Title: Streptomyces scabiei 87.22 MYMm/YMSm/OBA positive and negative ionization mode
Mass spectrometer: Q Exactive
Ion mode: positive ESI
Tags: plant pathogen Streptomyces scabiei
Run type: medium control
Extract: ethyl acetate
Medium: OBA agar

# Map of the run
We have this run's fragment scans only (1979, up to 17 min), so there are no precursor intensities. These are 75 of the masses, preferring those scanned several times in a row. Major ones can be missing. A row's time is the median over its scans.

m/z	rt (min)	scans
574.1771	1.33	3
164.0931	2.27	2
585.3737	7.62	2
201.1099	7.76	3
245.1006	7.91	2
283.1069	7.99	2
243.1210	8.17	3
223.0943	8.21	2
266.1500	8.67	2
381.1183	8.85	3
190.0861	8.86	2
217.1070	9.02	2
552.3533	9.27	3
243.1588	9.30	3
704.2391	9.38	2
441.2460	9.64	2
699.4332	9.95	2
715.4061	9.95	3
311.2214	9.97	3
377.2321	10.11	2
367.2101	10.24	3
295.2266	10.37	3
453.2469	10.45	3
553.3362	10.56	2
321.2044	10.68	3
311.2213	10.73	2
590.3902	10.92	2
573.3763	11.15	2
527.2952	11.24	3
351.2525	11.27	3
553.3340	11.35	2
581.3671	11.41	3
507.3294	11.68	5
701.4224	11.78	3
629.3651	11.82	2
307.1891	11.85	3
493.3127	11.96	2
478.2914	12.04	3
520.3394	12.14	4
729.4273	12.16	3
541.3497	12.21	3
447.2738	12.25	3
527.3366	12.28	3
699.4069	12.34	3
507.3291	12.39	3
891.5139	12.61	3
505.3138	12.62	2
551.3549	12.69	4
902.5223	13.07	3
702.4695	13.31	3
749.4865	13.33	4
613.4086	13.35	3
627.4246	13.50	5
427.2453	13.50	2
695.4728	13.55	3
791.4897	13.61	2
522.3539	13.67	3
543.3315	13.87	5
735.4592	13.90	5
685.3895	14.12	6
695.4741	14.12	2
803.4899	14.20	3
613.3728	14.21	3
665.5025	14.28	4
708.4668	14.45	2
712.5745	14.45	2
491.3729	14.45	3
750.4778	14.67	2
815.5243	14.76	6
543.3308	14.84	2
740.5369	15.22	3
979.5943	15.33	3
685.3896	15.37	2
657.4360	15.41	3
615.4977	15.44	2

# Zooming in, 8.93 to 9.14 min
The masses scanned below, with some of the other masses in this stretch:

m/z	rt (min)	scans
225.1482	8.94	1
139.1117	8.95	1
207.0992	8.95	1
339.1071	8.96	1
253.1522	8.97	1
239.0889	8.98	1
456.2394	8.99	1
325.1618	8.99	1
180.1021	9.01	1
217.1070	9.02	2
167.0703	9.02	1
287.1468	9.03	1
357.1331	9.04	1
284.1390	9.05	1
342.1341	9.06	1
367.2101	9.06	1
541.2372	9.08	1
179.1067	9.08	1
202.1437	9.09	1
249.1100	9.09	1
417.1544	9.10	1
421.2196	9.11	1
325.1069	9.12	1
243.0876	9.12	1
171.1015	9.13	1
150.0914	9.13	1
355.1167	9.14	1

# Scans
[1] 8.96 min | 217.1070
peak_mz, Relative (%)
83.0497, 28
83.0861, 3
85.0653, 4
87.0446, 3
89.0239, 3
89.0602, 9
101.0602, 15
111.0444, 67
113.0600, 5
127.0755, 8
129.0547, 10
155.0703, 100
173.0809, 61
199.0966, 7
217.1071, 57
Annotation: Ion formula C10H17O5+; adduct and structure open. Confidence 0.99.
Peak formulas, by exact mass: 217.1071 precursor; 199.0966 C10H15O4+; 173.0809 C8H13O4+; 155.0703 C8H11O3+; 129.0547 C6H9O3+; 127.0755 C7H11O2+; 113.0600 C6H9O2+; 111.0444 C6H7O2+; 101.0602 C5H9O2+; 89.0602 C4H9O2+; 83.0497 C5H7O+

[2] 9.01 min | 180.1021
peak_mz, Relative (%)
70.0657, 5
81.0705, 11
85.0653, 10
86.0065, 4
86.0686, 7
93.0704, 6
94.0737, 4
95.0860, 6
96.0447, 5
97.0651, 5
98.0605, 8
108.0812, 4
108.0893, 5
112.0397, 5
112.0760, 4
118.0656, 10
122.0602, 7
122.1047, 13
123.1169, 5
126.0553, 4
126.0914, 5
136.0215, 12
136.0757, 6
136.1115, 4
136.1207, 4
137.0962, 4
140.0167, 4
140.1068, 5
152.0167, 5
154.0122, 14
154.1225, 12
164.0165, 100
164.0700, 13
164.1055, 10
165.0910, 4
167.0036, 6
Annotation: Ion formula probably C10H14NO2+. Much of the strong signal is not assigned to this ion.

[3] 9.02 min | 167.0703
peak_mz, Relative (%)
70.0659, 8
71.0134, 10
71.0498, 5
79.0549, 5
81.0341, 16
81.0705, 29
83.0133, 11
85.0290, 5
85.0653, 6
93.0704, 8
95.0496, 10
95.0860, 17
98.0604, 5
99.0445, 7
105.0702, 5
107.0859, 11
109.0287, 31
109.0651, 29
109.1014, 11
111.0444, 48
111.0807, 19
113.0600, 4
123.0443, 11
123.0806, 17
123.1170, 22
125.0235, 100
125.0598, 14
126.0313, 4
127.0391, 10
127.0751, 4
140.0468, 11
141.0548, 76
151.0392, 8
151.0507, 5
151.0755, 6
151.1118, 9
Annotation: Ion formula C9H11O3+; adduct and structure open. Confidence 1.00.
Peak formulas, by exact mass: 151.0392 C8H7O3+; 141.0548 C7H9O3+; 140.0468 C7H8O3+•; 127.0391 C6H7O3+; 125.0598 C7H9O2+; 125.0235 C6H5O3+; 123.0806 C8H11O+; 123.0443 C7H7O2+; 111.0807 C7H11O+; 111.0444 C6H7O2+; 109.0651 C7H9O+; 109.0287 C6H5O2+; 105.0702 C8H9+; 99.0445 C5H7O2+; 95.0860 C7H11+; 95.0496 C6H7O+; 93.0704 C7H9+; 85.0653 C5H9O+; 85.0290 C4H5O2+; 83.0133 C4H3O2+; 81.0705 C6H9+; 81.0341 C5H5O+; 79.0549 C6H7+; 71.0498 C4H7O+; 71.0134 C3H3O2+

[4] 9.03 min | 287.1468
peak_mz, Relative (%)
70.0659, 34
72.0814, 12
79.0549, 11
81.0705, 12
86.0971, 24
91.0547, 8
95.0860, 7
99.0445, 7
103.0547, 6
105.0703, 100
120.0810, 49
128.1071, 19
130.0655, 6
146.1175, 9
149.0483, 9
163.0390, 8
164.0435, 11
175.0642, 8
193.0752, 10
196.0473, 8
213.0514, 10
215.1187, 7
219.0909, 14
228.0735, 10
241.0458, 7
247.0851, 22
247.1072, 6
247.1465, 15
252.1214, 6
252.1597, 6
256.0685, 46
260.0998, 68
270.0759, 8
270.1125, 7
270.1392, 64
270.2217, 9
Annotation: By mass alone: 146.1175 C7H16NO2+, 130.0655 C9H8N+, 128.1071 C7H14NO+, 120.0810 C8H10N+, 105.0703 C8H9+, 103.0547 C8H7+, 95.0860 C7H11+, 91.0547 C7H7+, 86.0971 C5H12N+, 81.0705 C6H9+, 79.0549 C6H7+, 72.0814 C4H10N+. Often a marker: 120.0810 (phenylalanine immonium), 86.0971 (leucine or isoleucine immonium); isomers are possible.

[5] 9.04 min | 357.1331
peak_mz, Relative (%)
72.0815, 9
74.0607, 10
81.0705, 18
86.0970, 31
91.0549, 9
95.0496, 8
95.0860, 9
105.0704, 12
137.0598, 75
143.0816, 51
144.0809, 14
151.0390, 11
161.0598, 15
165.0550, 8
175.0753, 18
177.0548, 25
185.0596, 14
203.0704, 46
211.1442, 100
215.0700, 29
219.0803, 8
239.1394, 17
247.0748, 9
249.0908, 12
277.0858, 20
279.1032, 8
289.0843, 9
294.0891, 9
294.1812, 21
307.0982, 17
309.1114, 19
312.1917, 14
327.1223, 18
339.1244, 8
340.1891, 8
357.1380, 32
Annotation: Precursor loses CH2O to 327.1223. By mass alone: 151.0390 C8H7O3+, 144.0809 C10H10N+, 143.0816 C6H11N2O2+, 105.0704 C8H9+, 95.0860 C7H11+, 95.0496 C6H7O+, 91.0549 C7H7+, 86.0970 C5H12N+, 81.0705 C6H9+. Often a marker: 86.0970 (leucine or isoleucine immonium); isomers are possible.

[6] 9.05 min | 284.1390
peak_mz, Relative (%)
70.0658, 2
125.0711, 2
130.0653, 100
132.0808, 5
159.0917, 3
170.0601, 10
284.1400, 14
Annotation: [M+H]+, C16H17N3O2, C1CCN2C(=O)C(Cc3c[nH]c4ccccc34)NC(=O)C12, cyclo(L-Trp-L-Pro) [level 2].
Peak formulas, by exact mass: 284.1400 precursor; 170.0601 C11H8NO+; 159.0917 C10H11N2+ tryptophan immonium; 132.0808 C9H10N+ (piece *Cc1c[nH]c2ccccc12); 130.0653 C9H8N+ indolylmethyl (quinolinium); 125.0711 C6H9N2O+; 70.0658 C4H8N+ pyrrolinium (proline/pyrrolidine immonium)

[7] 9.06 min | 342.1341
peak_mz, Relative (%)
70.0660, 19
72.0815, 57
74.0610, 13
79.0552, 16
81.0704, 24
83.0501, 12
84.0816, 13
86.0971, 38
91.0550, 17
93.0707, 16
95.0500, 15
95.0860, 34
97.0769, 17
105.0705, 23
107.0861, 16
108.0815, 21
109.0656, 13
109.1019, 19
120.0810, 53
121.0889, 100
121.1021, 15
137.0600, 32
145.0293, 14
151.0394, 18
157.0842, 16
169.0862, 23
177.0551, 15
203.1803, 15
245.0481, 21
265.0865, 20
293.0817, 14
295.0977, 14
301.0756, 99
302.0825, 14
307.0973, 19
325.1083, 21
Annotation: Precursor loses NH3 to 325.1083, H2O + NH3 to 307.0973. By mass alone: 169.0862 C9H13O3+, 137.0600 C8H9O2+, 120.0810 C8H10N+, 107.0861 C8H11+, 105.0705 C8H9+, 95.0860 C7H11+, 86.0971 C5H12N+, 81.0704 C6H9+. Often a marker: 120.0810 (phenylalanine immonium), 86.0971 (leucine or isoleucine immonium); isomers are possible.

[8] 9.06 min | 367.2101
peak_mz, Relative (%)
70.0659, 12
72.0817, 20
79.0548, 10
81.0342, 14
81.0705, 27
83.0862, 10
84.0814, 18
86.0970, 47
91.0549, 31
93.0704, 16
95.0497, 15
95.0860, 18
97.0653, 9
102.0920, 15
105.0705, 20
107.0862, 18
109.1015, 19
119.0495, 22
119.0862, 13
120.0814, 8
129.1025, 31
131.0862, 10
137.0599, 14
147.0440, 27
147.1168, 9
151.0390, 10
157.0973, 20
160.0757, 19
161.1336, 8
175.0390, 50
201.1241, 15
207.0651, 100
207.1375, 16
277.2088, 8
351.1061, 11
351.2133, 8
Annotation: By mass alone: 160.0757 C10H10NO+, 157.0973 C7H13N2O2+, 147.1168 C11H15+, 137.0599 C8H9O2+, 131.0862 C10H11+, 129.1025 C6H13N2O+, 120.0814 C8H10N+, 119.0862 C9H11+, 109.1015 C8H13+, 107.0862 C8H11+, 105.0705 C8H9+, 102.0920 C5H12NO+, 97.0653 C6H9O+, 95.0860 C7H11+, 95.0497 C6H7O+, 93.0704 C7H9+, 91.0549 C7H7+, 86.0970 C5H12N+, 84.0814 C5H10N+, 81.0705 C6H9+, 79.0548 C6H7+. Often a marker: 91.0549 (benzyl or tropylium), 86.0970 (leucine or isoleucine immonium), 84.0814 (lysine or pipecolate immonium); isomers are possible.

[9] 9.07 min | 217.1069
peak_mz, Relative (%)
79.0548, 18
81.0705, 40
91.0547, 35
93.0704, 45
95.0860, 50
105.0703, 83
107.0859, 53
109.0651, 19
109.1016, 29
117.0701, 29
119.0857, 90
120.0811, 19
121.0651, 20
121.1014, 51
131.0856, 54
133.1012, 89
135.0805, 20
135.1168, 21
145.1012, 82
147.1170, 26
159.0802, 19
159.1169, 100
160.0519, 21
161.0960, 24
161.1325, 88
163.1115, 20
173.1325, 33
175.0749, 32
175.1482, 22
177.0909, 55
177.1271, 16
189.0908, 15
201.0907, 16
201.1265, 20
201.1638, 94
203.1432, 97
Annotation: By mass alone: 147.1170 C11H15+, 120.0811 C8H10N+, 109.1016 C8H13+, 109.0651 C7H9O+, 107.0859 C8H11+, 95.0860 C7H11+, 93.0704 C7H9+, 91.0547 C7H7+, 81.0705 C6H9+, 79.0548 C6H7+. Often a marker: 120.0811 (phenylalanine immonium), 91.0547 (benzyl or tropylium); isomers are possible.

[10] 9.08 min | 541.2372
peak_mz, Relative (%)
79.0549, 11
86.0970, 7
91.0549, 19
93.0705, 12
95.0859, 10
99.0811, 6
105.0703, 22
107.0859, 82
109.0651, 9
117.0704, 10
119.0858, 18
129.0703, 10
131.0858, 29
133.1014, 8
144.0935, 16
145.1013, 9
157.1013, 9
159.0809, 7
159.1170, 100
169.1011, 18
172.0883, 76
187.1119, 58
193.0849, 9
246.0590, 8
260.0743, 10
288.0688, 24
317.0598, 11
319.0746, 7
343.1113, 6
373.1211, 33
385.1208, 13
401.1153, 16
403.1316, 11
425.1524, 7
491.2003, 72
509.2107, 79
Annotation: Ion formula probably C29H37N2O6S+. Confidence 0.64.
Peak formulas, by exact mass: 509.2107 C28H33N2O5S+; 491.2003 C28H31N2O4S+; 343.1113 C18H19N2O3S+; 319.0746 C15H15N2O4S+; 317.0598 C15H13N2O4S+; 260.0743 C14H14NO2S+; 246.0590 C13H12NO2S+; 187.1119 C13H15O+; 172.0883 C12H12O+•; 169.1011 C13H13+; 159.1170 C12H15+; 159.0809 C11H11O+; 157.1013 C12H13+; 145.1013 C11H13+; 144.0935 C11H12+•; 133.1014 C10H13+; 131.0858 C10H11+; 129.0703 C10H9+; 119.0858 C9H11+; 117.0704 C9H9+; 109.0651 C7H9O+; 107.0859 C8H11+; 105.0703 C8H9+; 99.0811 C6H11O+; 95.0859 C7H11+; 93.0705 C7H9+; 91.0549 C7H7+; 86.0970 C5H12N+; 79.0549 C6H7+

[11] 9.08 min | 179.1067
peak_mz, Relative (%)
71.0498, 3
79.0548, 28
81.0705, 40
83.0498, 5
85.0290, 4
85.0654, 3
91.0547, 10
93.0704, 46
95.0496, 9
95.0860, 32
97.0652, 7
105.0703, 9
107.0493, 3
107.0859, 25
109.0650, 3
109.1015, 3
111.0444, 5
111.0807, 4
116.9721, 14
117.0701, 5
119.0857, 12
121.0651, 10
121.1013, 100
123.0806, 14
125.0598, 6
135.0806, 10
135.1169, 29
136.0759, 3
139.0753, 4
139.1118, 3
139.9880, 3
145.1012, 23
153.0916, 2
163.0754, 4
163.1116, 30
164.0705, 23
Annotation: Ion formula C11H15O2+; adduct and structure open. Confidence 1.00.
Peak formulas, by exact mass: 139.0753 C8H11O2+; 135.1169 C10H15+; 135.0806 C9H11O+; 125.0598 C7H9O2+; 123.0806 C8H11O+; 121.1013 C9H13+; 121.0651 C8H9O+; 119.0857 C9H11+; 117.0701 C9H9+; 111.0807 C7H11O+; 111.0444 C6H7O2+; 107.0859 C8H11+; 105.0703 C8H9+; 97.0652 C6H9O+; 95.0860 C7H11+; 95.0496 C6H7O+; 93.0704 C7H9+; 91.0547 C7H7+; 83.0498 C5H7O+; 81.0705 C6H9+; 79.0548 C6H7+

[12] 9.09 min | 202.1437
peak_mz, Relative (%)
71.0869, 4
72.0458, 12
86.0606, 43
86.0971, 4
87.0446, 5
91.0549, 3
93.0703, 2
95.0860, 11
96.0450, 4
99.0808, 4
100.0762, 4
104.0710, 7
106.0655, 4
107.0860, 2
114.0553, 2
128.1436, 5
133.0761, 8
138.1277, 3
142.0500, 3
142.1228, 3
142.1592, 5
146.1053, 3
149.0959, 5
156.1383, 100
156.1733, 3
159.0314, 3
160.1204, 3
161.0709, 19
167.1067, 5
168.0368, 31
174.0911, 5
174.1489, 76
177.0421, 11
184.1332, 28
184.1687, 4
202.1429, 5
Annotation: Ion formula C10H20NO3+; adduct and structure open. Confidence 1.00.
Peak formulas, by exact mass: 202.1429 precursor; 184.1332 C10H18NO2+; 174.1489 C9H20NO2+; 167.1067 C10H15O2+; 156.1383 C9H18NO+; 149.0959 C10H13O+; 128.1436 C8H18N+; 106.0655 C7H8N+; 104.0710 C4H10NO2+; 95.0860 C7H11+; 87.0446 C4H7O2+; 86.0971 C5H12N+; 86.0606 C4H8NO+

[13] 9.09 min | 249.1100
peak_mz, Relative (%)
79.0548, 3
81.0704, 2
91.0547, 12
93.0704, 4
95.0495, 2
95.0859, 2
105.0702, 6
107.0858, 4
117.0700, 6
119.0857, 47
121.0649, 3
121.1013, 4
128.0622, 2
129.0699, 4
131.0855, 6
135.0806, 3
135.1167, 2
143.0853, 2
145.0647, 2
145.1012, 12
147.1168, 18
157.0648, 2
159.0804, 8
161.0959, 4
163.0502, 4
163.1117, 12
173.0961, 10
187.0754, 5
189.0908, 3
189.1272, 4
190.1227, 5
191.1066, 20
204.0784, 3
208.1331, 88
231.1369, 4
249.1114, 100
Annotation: By mass alone: 163.1117 C11H15O+, 147.1168 C11H15+, 119.0857 C9H11+, 105.0702 C8H9+, 91.0547 C7H7+.

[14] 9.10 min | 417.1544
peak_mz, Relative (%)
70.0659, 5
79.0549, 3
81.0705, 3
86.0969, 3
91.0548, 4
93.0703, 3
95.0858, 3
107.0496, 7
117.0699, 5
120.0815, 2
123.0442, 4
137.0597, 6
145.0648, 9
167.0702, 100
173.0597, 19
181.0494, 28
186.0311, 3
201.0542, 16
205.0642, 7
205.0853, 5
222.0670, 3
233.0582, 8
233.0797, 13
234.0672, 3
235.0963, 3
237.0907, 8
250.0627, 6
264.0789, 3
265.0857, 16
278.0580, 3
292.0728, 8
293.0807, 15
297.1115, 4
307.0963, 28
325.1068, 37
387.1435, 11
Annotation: Likely formula C22H24O8 ([M+H]+, ion C22H25O8+). Confidence 0.79.
Peak formulas, by exact mass: 387.1435 C21H23O7+; 325.1068 C19H17O5+; 307.0963 C19H15O4+; 265.0857 C17H13O3+; 237.0907 C16H13O2+; 205.0853 C12H13O3+; 201.0542 C12H9O3+; 181.0494 C9H9O4+; 173.0597 C11H9O2+; 167.0702 C9H11O3+; 145.0648 C10H9O+; 137.0597 C8H9O2+; 123.0442 C7H7O2+; 117.0699 C9H9+; 107.0496 C7H7O+

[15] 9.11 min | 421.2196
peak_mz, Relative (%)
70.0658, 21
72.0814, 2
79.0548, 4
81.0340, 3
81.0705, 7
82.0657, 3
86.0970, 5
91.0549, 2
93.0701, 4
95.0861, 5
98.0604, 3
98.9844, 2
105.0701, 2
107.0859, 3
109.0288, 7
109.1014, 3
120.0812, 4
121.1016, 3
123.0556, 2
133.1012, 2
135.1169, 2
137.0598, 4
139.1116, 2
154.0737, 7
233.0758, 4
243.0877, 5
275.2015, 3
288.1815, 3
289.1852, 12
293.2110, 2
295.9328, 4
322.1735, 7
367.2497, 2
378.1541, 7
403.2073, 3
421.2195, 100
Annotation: By mass alone: 139.1116 C9H15O+, 135.1169 C10H15+, 133.1012 C10H13+, 123.0556 C6H7N2O+, 121.1016 C9H13+, 120.0812 C8H10N+, 109.1014 C8H13+, 109.0288 C6H5O2+, 107.0859 C8H11+, 105.0701 C8H9+, 98.0604 C5H8NO+, 95.0861 C7H11+, 93.0701 C7H9+, 91.0549 C7H7+, 86.0970 C5H12N+, 82.0657 C5H8N+, 81.0705 C6H9+, 81.0340 C5H5O+, 79.0548 C6H7+, 72.0814 C4H10N+. Often a marker: 120.0812 (phenylalanine immonium), 86.0970 (leucine or isoleucine immonium); isomers are possible.

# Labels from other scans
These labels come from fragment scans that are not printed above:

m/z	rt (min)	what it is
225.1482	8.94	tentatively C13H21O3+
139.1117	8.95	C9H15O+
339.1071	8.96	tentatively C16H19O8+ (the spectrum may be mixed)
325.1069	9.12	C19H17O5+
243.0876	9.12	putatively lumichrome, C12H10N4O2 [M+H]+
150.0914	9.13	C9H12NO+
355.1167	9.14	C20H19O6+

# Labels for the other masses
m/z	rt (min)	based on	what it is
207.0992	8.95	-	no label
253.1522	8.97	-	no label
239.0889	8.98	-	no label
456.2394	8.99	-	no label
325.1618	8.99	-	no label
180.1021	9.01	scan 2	tentatively C10H14NO2+ (the spectrum may be mixed)
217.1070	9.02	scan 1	C10H17O5+
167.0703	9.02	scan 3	C9H11O3+
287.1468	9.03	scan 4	no label
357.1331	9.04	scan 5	no label
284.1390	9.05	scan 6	putatively cyclo(L-Trp-L-Pro), C16H17N3O2 [M+H]+
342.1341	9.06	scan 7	no label
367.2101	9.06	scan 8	no label
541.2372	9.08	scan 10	tentatively C29H37N2O6S+
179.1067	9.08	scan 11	C11H15O2+
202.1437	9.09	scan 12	C10H20NO3+
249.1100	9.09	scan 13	no label
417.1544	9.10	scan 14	probably C22H24O8 [M+H]+
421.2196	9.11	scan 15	no label
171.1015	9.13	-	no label